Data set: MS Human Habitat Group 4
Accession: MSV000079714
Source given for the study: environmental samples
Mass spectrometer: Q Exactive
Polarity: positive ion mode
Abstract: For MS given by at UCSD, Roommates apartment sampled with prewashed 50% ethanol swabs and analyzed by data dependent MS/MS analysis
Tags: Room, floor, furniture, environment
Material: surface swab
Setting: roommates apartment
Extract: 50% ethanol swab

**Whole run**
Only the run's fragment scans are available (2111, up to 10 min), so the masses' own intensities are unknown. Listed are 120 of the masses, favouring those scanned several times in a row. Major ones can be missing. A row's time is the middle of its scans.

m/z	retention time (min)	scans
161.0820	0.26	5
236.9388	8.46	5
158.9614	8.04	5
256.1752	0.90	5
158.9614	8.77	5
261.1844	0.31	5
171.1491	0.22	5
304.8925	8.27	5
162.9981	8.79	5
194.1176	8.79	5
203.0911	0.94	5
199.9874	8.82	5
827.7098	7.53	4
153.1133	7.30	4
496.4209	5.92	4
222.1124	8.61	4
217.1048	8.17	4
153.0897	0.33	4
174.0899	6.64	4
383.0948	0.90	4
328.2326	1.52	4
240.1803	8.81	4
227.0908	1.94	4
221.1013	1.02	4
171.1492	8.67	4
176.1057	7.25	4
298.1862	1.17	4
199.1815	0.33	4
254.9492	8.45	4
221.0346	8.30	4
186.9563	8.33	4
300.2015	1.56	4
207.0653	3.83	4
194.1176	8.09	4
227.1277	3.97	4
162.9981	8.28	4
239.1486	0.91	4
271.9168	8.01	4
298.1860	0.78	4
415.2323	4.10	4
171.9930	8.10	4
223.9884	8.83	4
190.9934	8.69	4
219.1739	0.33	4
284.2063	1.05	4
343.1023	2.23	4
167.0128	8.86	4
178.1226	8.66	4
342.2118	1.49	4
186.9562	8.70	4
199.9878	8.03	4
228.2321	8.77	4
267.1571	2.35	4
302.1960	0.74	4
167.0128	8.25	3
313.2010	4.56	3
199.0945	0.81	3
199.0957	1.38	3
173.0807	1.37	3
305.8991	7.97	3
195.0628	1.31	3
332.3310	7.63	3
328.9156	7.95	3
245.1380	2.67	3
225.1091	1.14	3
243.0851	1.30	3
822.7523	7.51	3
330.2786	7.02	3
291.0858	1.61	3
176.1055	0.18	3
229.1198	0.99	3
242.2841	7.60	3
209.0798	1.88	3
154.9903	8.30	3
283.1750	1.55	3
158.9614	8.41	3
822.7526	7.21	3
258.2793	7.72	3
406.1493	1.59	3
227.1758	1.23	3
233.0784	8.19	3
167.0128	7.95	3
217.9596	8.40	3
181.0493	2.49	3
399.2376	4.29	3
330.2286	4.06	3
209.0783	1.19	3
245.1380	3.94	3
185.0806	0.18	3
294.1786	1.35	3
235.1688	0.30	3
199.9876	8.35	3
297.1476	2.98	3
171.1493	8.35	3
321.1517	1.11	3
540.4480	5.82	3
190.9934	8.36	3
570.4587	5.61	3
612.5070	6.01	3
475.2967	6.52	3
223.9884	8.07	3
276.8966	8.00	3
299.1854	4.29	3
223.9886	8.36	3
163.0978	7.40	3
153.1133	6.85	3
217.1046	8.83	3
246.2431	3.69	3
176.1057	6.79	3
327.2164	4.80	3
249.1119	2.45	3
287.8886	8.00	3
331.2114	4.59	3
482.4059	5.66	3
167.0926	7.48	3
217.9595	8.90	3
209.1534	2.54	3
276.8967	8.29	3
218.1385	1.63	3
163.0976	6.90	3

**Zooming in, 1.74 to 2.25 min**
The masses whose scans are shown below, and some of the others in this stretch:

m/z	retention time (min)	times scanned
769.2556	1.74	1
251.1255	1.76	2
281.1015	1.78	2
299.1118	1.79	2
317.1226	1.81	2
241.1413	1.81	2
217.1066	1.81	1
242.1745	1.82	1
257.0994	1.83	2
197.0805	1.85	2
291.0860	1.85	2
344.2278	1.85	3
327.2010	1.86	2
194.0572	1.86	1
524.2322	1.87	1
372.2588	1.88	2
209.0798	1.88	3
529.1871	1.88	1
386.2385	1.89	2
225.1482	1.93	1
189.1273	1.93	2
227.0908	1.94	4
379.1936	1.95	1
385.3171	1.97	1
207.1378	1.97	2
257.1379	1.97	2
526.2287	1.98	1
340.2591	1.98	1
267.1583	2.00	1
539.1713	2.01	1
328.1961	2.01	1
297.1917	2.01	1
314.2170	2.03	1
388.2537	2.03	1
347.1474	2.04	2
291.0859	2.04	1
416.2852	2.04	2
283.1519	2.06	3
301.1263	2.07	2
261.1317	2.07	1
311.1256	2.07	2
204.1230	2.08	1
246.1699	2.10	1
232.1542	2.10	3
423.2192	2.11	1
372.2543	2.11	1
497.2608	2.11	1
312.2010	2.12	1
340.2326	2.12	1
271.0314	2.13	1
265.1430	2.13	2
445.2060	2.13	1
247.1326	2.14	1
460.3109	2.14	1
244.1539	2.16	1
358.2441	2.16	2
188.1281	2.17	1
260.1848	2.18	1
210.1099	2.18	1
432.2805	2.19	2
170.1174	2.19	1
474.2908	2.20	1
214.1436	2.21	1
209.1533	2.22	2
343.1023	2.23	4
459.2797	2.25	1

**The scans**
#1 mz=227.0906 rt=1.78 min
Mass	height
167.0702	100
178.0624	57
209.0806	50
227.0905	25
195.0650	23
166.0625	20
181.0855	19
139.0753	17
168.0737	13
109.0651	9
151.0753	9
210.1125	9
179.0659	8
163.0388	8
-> Ion formula C11H15O5+; adduct and structure open. Estimated probability 1.00.
Fragment ions: 109.0651 C7H9O+; 139.0753 C8H11O2+ loss of C3H4O3; 151.0753 C9H11O2+ loss of C2H4O3; 163.0388 C9H7O3+; 166.0625 C9H10O3+•; 167.0702 C9H11O3+ loss of C2H4O2; 178.0624 C10H10O3+•; 181.0855 C10H13O3+ loss of CH2O2; 195.0650 C10H11O4+ loss of CH4O; 209.0806 C11H13O4+ loss of H2O; 227.0905 C11H15O5+ precursor

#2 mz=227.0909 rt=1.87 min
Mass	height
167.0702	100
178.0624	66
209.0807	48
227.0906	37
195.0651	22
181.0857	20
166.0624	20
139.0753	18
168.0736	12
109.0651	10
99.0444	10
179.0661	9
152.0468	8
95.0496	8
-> Ion formula C11H15O5+; adduct and structure open. Estimated probability 1.00.
Fragment ions: 95.0496 C6H7O+; 99.0444 C5H7O2+; 109.0651 C7H9O+; 139.0753 C8H11O2+ loss of C3H4O3; 166.0624 C9H10O3+•; 167.0702 C9H11O3+ loss of C2H4O2; 178.0624 C10H10O3+•; 181.0857 C10H13O3+ loss of CH2O2; 195.0651 C10H11O4+ loss of CH4O; 209.0807 C11H13O4+ loss of H2O; 227.0906 C11H15O5+ precursor

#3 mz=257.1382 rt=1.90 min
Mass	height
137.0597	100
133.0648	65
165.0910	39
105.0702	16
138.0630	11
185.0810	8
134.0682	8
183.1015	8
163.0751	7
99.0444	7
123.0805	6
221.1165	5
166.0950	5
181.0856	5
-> Ion formula C13H21O5+; adduct and structure open. Estimated probability 0.99.
Fragment ions: 99.0444 C5H7O2+; 105.0702 C8H9+; 123.0805 C8H11O+; 133.0648 C9H9O+; 137.0597 C8H9O2+; 163.0751 C10H11O2+; 165.0910 C10H13O2+ loss of C3H8O3; 181.0856 C10H13O3+ loss of C3H8O2; 183.1015 C10H15O3+ loss of C3H6O2; 185.0810 C9H13O4+ loss of C4H8O; 221.1165 C13H17O3+ loss of 2 H2O

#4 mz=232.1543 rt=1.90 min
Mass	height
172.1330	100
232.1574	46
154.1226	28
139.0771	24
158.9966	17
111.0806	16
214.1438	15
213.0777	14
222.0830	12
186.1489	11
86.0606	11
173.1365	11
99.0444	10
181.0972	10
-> Ion formula C11H22NO4+; adduct and structure open. Estimated probability 1.00.
Fragment ions: 86.0606 C4H8NO+; 99.0444 C5H7O2+; 111.0806 C7H11O+; 154.1226 C9H16NO+ loss of C2H6O3; 172.1330 C9H18NO2+ loss of C2H4O2; 186.1489 C10H20NO2+ loss of CH2O2; 214.1438 C11H20NO3+ loss of H2O; 232.1574 C11H22NO4+ precursor

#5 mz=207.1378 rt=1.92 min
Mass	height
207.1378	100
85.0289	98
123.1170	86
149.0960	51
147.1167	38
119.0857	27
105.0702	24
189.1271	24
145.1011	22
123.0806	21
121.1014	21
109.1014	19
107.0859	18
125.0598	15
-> Ion formula C13H19O2+; adduct and structure open. Estimated probability 1.00.
Fragment ions: 85.0289 C4H5O2+; 105.0702 C8H9+; 107.0859 C8H11+; 109.1014 C8H13+ loss of C5H6O2; 119.0857 C9H11+ loss of C4H8O2; 121.1014 C9H13+ loss of C4H6O2; 123.0806 C8H11O+ loss of C5H8O; 123.1170 C9H15+ loss of C4H4O2; 125.0598 C7H9O2+ loss of C6H10; 145.1011 C11H13+ loss of C2H6O2; 147.1167 C11H15+ loss of C2H4O2; 149.0960 C10H13O+ loss of C3H6O; 189.1271 C13H17O+ loss of H2O; 207.1378 C13H19O2+ precursor

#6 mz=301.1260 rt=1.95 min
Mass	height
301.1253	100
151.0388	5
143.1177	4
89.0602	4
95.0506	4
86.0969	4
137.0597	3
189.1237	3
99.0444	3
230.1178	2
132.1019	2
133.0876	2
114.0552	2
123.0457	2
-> Small ions: 132.1019 C6H14NO2+, 114.0552 C5H8NO2+, 99.0444 C5H7O2+, 89.0602 C4H9O2+, 86.0969 C5H12N+. Formula: undetermined. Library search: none.

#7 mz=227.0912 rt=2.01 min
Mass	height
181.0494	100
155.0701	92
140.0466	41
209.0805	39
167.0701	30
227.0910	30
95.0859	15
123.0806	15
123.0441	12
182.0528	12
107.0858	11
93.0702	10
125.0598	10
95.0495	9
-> Ion formula C11H15O5+; adduct and structure open. Estimated probability 1.00. Class: Organooxygen compounds.
Fragment ions: 93.0702 C7H9+; 95.0495 C6H7O+; 95.0859 C7H11+; 107.0858 C8H11+; 123.0441 C7H7O2+; 123.0806 C8H11O+; 125.0598 C7H9O2+; 140.0466 C7H8O3+•; 155.0701 C8H11O3+ loss of C3H4O2; 167.0701 C9H11O3+ loss of C2H4O2; 181.0494 C9H9O4+ loss of C2H6O; 209.0805 C11H13O4+ loss of H2O; 227.0910 C11H15O5+ precursor

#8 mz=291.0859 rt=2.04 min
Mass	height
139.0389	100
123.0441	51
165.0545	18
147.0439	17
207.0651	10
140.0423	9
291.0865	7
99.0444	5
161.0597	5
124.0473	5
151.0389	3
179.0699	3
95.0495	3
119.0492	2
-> Level 2: epicatechin | C15H14O6 | [M+H]+ | C1(c2ccc(O)c(O)c2)Oc2cc(O)cc(O)c2CC1O The spectrum does not separate it from 3`,4,4`,5,7-Pentahydroxyflavan (Oc1cc(O)c2c(c1)OC(c1ccc(O)c(O)c1)CC2O).
Fragment ions: 95.0495 C6H7O+; 119.0492 C8H7O+; 123.0441 C7H7O2+; 139.0389 C7H7O3+; 147.0439 C9H7O2+; 151.0389 C8H7O3+; 161.0597 C10H9O2+; 165.0545 C9H9O3+; 179.0699 C10H11O3+; 207.0651 C11H11O4+ loss of C4H4O2; 291.0865 C15H15O6+ precursor

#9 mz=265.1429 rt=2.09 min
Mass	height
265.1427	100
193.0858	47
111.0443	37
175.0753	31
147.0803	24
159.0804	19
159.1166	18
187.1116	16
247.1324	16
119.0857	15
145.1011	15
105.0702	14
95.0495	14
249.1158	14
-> Ion formula C15H21O4+; adduct and structure open. Estimated probability 1.00.
Fragment ions: 95.0495 C6H7O+; 105.0702 C8H9+; 111.0443 C6H7O2+; 119.0857 C9H11+; 145.1011 C11H13+; 147.0803 C10H11O+; 159.0804 C11H11O+; 159.1166 C12H15+; 175.0753 C11H11O2+ loss of C4H10O2; 187.1116 C13H15O+ loss of C2H6O3; 193.0858 C11H13O3+ loss of C4H8O; 247.1324 C15H19O3+ loss of H2O; 265.1427 C15H21O4+ precursor

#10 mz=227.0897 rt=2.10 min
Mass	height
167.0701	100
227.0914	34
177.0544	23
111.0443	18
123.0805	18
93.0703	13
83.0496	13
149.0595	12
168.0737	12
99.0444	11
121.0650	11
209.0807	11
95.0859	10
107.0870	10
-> Mass differences fit H2O to 209.0807, C2H4O2 to 167.0701. Small ions: 123.0805 C8H11O+, 121.0650 C8H9O+, 111.0443 C6H7O2+, 99.0444 C5H7O2+, 95.0859 C7H11+, 83.0496 C5H7O+. Formula: undetermined. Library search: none.

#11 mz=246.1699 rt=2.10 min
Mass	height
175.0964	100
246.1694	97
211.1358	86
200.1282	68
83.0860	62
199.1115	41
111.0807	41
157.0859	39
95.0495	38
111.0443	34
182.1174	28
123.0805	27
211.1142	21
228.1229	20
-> Ion formula C12H24NO4+; adduct and structure open. Estimated probability 0.97.
Fragment ions: 83.0860 C6H11+; 95.0495 C6H7O+; 111.0443 C6H7O2+; 111.0807 C7H11O+; 123.0805 C8H11O+; 157.0859 C8H13O3+ loss of C4H11NO; 175.0964 C8H15O4+ loss of C4H9N; 182.1174 C10H16NO2+; 200.1282 C10H18NO3+ loss of C2H6O; 246.1694 C12H24NO4+ precursor

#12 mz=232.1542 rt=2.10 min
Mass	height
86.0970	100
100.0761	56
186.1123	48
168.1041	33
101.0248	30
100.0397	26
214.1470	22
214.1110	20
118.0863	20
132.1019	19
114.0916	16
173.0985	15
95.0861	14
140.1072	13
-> Ion formula C11H22NO4+; adduct and structure open. Estimated probability 0.99.
Fragment ions: 86.0970 C5H12N+; 95.0861 C7H11+; 100.0397 C4H6NO2+; 100.0761 C5H10NO+; 114.0916 C6H12NO+; 118.0863 C5H12NO2+; 132.1019 C6H14NO2+; 140.1072 C8H14NO+ loss of C3H8O3; 186.1123 C9H16NO3+ loss of C2H6O

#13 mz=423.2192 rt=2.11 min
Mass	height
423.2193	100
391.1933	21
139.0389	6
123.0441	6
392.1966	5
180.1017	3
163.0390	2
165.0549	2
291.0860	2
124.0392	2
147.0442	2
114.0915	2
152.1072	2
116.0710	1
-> Best ion formula, uncertain: C17H36NaO10+. Another ion of the same compound would help confirm this. Estimated probability 0.74.
Fragment ions: 123.0441 C7H7O2+; 139.0389 C7H7O3+; 147.0442 C9H7O2+; 163.0390 C9H7O3+; 165.0549 C9H9O3+; 391.1933 C16H32NaO9+ loss of CH4O; 423.2193 C17H36NaO10+ precursor

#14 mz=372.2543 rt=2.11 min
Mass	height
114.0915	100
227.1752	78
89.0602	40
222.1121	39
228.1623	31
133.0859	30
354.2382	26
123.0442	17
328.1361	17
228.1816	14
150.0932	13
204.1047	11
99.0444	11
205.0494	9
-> Small ions: 123.0442 C7H7O2+, 114.0915 C6H12NO+, 99.0444 C5H7O2+, 89.0602 C4H9O2+. Formula: undetermined. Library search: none.

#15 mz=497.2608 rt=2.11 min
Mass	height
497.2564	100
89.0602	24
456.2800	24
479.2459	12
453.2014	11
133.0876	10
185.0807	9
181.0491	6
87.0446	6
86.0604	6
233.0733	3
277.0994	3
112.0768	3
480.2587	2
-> Small ions: 89.0602 C4H9O2+, 87.0446 C4H7O2+, 86.0604 C4H8NO+. Formula: undetermined. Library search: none.

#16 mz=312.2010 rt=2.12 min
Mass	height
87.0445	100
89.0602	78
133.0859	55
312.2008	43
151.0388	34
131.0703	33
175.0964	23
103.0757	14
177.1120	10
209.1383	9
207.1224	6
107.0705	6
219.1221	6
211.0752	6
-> Ion C13H30NO7+, likely [M+NH4]+ of C13H26O7; structure open. Estimated probability 0.78.
Candidates for C13H26O7 [M+NH4]+, with the chance of each: COCCOCCOCCOCCOCCC(=O)OC 0.29; OCCOCCOCCOCCOCCOCC1CO1 0.04; COCCOCCOCCOCCOCCOCC=O 0.04; something else 0.63
Fragment ions: 87.0445 C4H7O2+; 89.0602 C4H9O2+; 103.0757 C5H11O2+; 107.0705 C4H11O3+; 131.0703 C6H11O3+; 151.0388 C8H7O3+; 177.1120 C8H17O4+; 207.1224 C9H19O5+; 209.1383 C9H21O5+; 219.1221 C10H19O5+; 312.2008 C13H30NO7+ precursor

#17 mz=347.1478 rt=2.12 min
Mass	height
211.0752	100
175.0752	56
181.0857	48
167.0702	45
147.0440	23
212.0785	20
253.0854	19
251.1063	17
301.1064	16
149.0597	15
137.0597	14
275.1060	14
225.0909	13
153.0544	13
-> Ion formula C19H23O6+; adduct and structure open. Estimated probability 0.99.
Fragment ions: 137.0597 C8H9O2+; 147.0440 C9H7O2+; 149.0597 C9H9O2+; 153.0544 C8H9O3+; 167.0702 C9H11O3+; 175.0752 C11H11O2+; 181.0857 C10H13O3+; 211.0752 C14H11O2+; 225.0909 C15H13O2+; 251.1063 C17H15O2+; 253.0854 C16H13O3+; 275.1060 C19H15O2+; 301.1064 C17H17O5+ loss of C2H6O

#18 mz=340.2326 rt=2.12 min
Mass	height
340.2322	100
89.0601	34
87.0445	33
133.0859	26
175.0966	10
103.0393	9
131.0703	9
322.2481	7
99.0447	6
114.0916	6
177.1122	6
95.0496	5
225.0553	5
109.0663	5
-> Ion C15H34NO7+, likely [M+NH4]+ of C15H30O7; structure open. Estimated probability 0.88.
Fragment ions: 87.0445 C4H7O2+; 89.0601 C4H9O2+; 95.0496 C6H7O+; 99.0447 C5H7O2+; 103.0393 C4H7O3+; 131.0703 C6H11O3+; 175.0966 C8H15O4+; 177.1122 C8H17O4+; 340.2322 C15H34NO7+ precursor

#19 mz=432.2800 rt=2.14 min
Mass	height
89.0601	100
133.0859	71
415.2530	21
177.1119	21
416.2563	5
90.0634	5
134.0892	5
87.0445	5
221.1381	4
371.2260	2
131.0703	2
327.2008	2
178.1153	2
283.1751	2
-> [M+NH4]+ of C18H38O10, probably Nonaethylene glycol, OCCOCCOCCOCCOCCOCCOCCOCCOCCO. Estimated probability 0.88. Class: Organooxygen compounds.
Candidates for C18H38O10 [M+NH4]+, with the chance of each: Nonaethylene glycol, OCCOCCOCCOCCOCCOCCOCCOCCOCCO 0.88; something else 0.12
Fragment ions: 87.0445 C4H7O2+; 89.0601 C4H9O2+ (*CCOCCO); 177.1119 C8H17O4+ (*CCOCCOCCOCCO); 221.1381 C10H21O5+ (*CCOCCOCCOCCOCCO); 415.2530 C18H39O10+ loss of NH3

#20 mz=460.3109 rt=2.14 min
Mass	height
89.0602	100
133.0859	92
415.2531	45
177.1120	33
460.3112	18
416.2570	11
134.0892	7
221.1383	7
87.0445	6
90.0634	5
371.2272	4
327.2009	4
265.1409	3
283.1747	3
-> Tentatively PEG-10EO, CCOCCOCCOCCOCCOCCOCCOCCOCCOCCO (C20H42O10, [M+NH4]+). Estimated probability 0.55. Class: Organooxygen compounds.
Candidates for C20H42O10 [M+NH4]+, with the chance of each: PEG-10EO, CCOCCOCCOCCOCCOCCOCCOCCOCCOCCO 0.55; something else 0.45
Fragment ions: 87.0445 C4H7O2+; 89.0602 C4H9O2+; 177.1120 C8H17O4+; 221.1383 C10H21O5+; 415.2531 C18H39O10+ loss of C2H7N; 460.3112 C20H46NO10+ precursor

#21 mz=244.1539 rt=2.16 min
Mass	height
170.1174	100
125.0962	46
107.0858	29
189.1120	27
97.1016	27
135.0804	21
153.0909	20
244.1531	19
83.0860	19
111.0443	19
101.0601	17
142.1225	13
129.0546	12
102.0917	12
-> Ion formula C12H22NO4+; adduct and structure open. Estimated probability 0.98.
Fragment ions: 83.0860 C6H11+; 97.1016 C7H13+; 101.0601 C5H9O2+; 102.0917 C5H12NO+; 107.0858 C8H11+; 111.0443 C6H7O2+; 125.0962 C8H13O+; 129.0546 C6H9O3+; 135.0804 C9H11O+; 142.1225 C8H16NO+; 153.0909 C9H13O2+ loss of C3H9NO2; 170.1174 C9H16NO2+ loss of C3H6O2; 189.1120 C9H17O4+ loss of C3H5N; 244.1531 C12H22NO4+ precursor

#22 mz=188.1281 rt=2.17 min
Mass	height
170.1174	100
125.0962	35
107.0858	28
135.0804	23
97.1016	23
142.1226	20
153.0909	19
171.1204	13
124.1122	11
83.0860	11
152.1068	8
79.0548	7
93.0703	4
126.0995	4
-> Tentatively 9-amino-9-oxononanoic acid, NC(=O)CCCCCCCC(=O)O (C9H17NO3, [M+H]+). Estimated probability 0.53. Class: Fatty Acyls.
Candidates for C9H17NO3 [M+H]+, with the chance of each: 9-amino-9-oxononanoic acid, NC(=O)CCCCCCCC(=O)O 0.53; 8-amino-7-oxononanoic acid, CC(N)C(=O)CCCCCC(=O)O 0.07; 8-amino-2-methyl-8-oxooctanoic acid, CC(CCCCCC(N)=O)C(=O)O 0.05; something else 0.35
Fragment ions: 79.0548 C6H7+; 83.0860 C6H11+; 93.0703 C7H9+; 97.1016 C7H13+ loss of C2H5NO3; 107.0858 C8H11+; 124.1122 C8H14N+ loss of CH2O2 + H2O; 125.0962 C8H13O+ loss of CH5NO2; 135.0804 C9H11O+ loss of 2 H2O + NH3; 142.1226 C8H16NO+ loss of CH2O2; 152.1068 C9H14NO+ loss of 2 H2O; 153.0909 C9H13O2+ loss of H2O + NH3; 170.1174 C9H16NO2+ loss of H2O

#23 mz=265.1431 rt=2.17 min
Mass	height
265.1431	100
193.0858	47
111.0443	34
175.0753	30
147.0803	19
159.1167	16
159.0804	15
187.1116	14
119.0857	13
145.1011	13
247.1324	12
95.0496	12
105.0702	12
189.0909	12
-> Ion formula C15H21O4+; adduct and structure open. Estimated probability 1.00.
Fragment ions: 95.0496 C6H7O+; 105.0702 C8H9+; 111.0443 C6H7O2+; 119.0857 C9H11+; 145.1011 C11H13+; 147.0803 C10H11O+; 159.0804 C11H11O+; 159.1167 C12H15+; 175.0753 C11H11O2+ loss of C4H10O2; 187.1116 C13H15O+ loss of C2H6O3; 189.0909 C12H13O2+ loss of C3H8O2; 193.0858 C11H13O3+ loss of C4H8O; 247.1324 C15H19O3+ loss of H2O; 265.1431 C15H21O4+ precursor

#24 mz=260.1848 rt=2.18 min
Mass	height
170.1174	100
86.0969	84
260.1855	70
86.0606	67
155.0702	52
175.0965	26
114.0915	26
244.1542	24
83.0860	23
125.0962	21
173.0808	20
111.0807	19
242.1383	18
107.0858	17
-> Best ion formula, uncertain: C13H26NO4+. Estimated probability 0.79.
Fragment ions: 83.0860 C6H11+; 107.0858 C8H11+; 111.0807 C7H11O+; 125.0962 C8H13O+; 170.1174 C9H16NO2+ loss of C4H10O2; 173.0808 C8H13O4+ loss of C5H13N; 175.0965 C8H15O4+ loss of C5H11N; 244.1542 C12H22NO4+ loss of CH4; 260.1855 C13H26NO4+ precursor

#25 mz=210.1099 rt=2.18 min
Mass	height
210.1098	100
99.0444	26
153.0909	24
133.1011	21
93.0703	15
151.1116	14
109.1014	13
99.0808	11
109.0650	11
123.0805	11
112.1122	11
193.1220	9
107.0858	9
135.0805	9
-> Appears at about the same time as scan 22, and the two masses fit one molecule, C9H17NO3, as [M+H]+ there and [M+Na]+ here. That would make the ion C9H17NNaO3+.
Fragment ions: 93.0703 C7H9+; 99.0444 C5H7O2+; 99.0808 C6H11O+; 107.0858 C8H11+; 109.0650 C7H9O+; 109.1014 C8H13+; 112.1122 C7H14N+ loss of C2H3NaO3; 123.0805 C8H11O+; 135.0805 C9H11O+; 153.0909 C9H13O2+; 210.1098 C9H17NNaO3+ precursor

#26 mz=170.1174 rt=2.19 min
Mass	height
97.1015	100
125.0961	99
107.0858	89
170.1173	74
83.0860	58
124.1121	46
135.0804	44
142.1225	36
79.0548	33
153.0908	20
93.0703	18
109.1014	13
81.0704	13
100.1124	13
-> Comes out with scan 22, and the two masses fit one molecule, C9H17NO3, as [M+H]+ there and [M+H-H2O]+ here. That would make the ion C9H16NO2+.
Fragment ions: 79.0548 C6H7+ loss of C3H9NO2; 81.0704 C6H9+ loss of C3H7NO2; 83.0860 C6H11+ loss of C3H5NO2; 93.0703 C7H9+ loss of C2H7NO2; 97.1015 C7H13+ loss of C2H3NO2; 100.1124 C6H14N+ loss of C3H2O2; 107.0858 C8H11+ loss of CH5NO2; 109.1014 C8H13+ loss of CH3NO2; 124.1121 C8H14N+ loss of CH2O2; 125.0961 C8H13O+ loss of CH3NO; 135.0804 C9H11O+ loss of H2O + NH3; 142.1225 C8H16NO+ loss of CO; 153.0908 C9H13O2+ loss of NH3; 170.1173 C9H16NO2+ precursor

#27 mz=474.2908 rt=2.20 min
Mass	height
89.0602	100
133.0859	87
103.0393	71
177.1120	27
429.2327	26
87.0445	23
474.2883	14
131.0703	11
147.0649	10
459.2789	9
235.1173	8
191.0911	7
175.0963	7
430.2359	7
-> Ion C20H44NO11+, likely [M+NH4]+ of C20H40O11; structure open. Estimated probability 0.97.
Candidates for C20H40O11 [M+NH4]+, with the chance of each: CCOC(=O)COCCOCCOCCOCCOCCOCCOCCOCCO (in silico) 0.19; something else 0.81
Fragment ions: 87.0445 C4H7O2+; 89.0602 C4H9O2+; 103.0393 C4H7O3+; 131.0703 C6H11O3+; 147.0649 C6H11O4+; 175.0963 C8H15O4+; 177.1120 C8H17O4+; 191.0911 C8H15O5+; 235.1173 C10H19O6+; 429.2327 C18H37O11+ loss of C2H7N; 474.2883 C20H44NO11+ precursor

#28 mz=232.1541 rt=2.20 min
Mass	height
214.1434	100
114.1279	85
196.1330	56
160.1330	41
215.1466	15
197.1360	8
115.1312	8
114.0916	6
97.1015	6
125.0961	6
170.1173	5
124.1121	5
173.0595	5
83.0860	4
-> Ion formula C11H22NO4+; adduct and structure open. Estimated probability 0.99.
Fragment ions: 83.0860 C6H11+; 97.1015 C7H13+; 114.0916 C6H12NO+; 114.1279 C7H16N+; 124.1121 C8H14N+; 125.0961 C8H13O+; 160.1330 C8H18NO2+ loss of C3H4O2; 170.1173 C9H16NO2+ loss of C2H6O2; 196.1330 C11H18NO2+ loss of 2 H2O; 214.1434 C11H20NO3+ loss of H2O

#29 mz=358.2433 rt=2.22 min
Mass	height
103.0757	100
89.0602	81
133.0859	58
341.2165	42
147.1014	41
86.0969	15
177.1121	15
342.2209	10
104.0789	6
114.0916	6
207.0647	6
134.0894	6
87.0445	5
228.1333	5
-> [M+NH4]+ of C15H32O8, probably COCCOCCOCCOCCOCCOCCOCCO. Estimated probability 0.75. Class: Organooxygen compounds.
Candidates for C15H32O8 [M+NH4]+, with the chance of each: COCCOCCOCCOCCOCCOCCOCCO 0.75; something else 0.25
Fragment ions: 87.0445 C4H7O2+; 89.0602 C4H9O2+; 103.0757 C5H11O2+ (*CCOCCOC); 147.1014 C7H15O3+ (*CCOCCOCCOC); 177.1121 C8H17O4+; 341.2165 C15H33O8+ loss of NH3

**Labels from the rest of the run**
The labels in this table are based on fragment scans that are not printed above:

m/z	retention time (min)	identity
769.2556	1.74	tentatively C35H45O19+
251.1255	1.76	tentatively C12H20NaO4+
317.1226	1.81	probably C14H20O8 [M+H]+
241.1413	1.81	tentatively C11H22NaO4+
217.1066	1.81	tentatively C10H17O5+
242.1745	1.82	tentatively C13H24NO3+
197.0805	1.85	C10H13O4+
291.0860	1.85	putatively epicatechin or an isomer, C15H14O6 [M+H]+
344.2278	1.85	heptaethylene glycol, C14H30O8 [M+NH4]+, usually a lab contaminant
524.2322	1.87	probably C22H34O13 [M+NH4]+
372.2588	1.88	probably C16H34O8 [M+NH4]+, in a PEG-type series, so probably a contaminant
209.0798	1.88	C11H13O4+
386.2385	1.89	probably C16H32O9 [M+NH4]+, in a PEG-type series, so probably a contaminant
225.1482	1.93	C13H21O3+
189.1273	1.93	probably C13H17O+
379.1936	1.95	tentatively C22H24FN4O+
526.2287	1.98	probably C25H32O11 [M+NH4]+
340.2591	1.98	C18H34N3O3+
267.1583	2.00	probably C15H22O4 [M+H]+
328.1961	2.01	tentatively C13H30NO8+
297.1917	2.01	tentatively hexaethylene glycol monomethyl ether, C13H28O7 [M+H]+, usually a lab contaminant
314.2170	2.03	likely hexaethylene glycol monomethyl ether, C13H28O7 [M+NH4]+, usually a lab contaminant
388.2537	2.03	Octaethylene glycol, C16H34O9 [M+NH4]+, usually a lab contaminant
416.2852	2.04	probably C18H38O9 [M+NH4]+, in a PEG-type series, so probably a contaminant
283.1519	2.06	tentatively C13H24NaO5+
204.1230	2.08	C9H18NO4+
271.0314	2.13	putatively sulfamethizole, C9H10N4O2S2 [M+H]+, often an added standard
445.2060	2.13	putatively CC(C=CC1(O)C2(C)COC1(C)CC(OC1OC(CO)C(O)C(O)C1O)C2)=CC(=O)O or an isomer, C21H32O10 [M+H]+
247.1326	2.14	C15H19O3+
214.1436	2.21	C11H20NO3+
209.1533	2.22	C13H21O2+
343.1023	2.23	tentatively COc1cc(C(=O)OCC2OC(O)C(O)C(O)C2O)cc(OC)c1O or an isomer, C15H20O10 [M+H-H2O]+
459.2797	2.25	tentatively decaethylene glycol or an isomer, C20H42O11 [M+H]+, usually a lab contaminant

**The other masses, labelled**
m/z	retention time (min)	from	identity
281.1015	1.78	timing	probably [M+H-2H2O]+ of the molecule that gives 317.1226 (C14H20O8)
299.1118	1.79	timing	probably [M+H-H2O]+ of the molecule that gives 317.1226 (C14H20O8)
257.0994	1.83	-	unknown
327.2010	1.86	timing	probably [M+H]+ of the molecule that gives 344.2278 (heptaethylene glycol), usually a lab contaminant
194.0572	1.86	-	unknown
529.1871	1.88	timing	probably [M+Na]+ of the molecule that gives 524.2322 (C22H34O13)
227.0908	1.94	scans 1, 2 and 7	C11H15O5+
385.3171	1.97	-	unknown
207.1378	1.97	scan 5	C13H19O2+
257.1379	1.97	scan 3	C13H21O5+
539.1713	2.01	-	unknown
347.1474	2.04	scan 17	C19H23O6+
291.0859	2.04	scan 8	putatively epicatechin or an isomer, C15H14O6 [M+H]+
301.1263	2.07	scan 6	unknown
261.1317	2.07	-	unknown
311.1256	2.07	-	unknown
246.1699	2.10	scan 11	C12H24NO4+
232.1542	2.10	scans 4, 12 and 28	C11H22NO4+
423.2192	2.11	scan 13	tentatively C17H36NaO10+
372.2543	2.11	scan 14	unknown
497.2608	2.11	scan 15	unknown
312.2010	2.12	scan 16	probably C13H26O7 [M+NH4]+
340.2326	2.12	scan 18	probably C15H30O7 [M+NH4]+
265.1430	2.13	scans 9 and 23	C15H21O4+
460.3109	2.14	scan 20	tentatively PEG-10EO, C20H42O10 [M+NH4]+, usually a lab contaminant
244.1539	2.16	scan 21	C12H22NO4+
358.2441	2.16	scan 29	likely COCCOCCOCCOCCOCCOCCOCCO, C15H32O8 [M+NH4]+, usually a lab contaminant
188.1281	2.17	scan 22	tentatively 9-amino-9-oxononanoic acid, C9H17NO3 [M+H]+
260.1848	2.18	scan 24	tentatively C13H26NO4+
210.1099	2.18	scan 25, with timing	probably [M+Na]+ of the molecule that gives 188.1281 (tentatively 9-amino-9-oxononanoic acid)
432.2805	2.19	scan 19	likely Nonaethylene glycol, C18H38O10 [M+NH4]+, usually a lab contaminant
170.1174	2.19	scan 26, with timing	probably [M+H-H2O]+ of the molecule that gives 188.1281 (tentatively 9-amino-9-oxononanoic acid)
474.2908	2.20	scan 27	probably C20H40O11 [M+NH4]+, in a PEG-type series, so probably a contaminant

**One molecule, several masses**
- At 1.81 min, 3 masses probably come from one molecule, C14H20O8: 317.1226 [M+H]+, 299.1118 [M+H-H2O]+ and 281.1015 [M+H-2H2O]+.
- At 1.85 min, 2 masses probably come from one molecule, heptaethylene glycol (C14H30O8), usually a lab contaminant: 344.2278 [M+NH4]+ and 327.2010 [M+H]+.
- At 1.87 min, 2 masses probably come from one molecule, C22H34O13: 524.2322 [M+NH4]+ and 529.1871 [M+Na]+.
- At 2.17 min, 3 masses probably come from one molecule, tentatively 9-amino-9-oxononanoic acid (C9H17NO3): 188.1281 [M+H]+, 210.1099 [M+Na]+ and 170.1174 [M+H-H2O]+.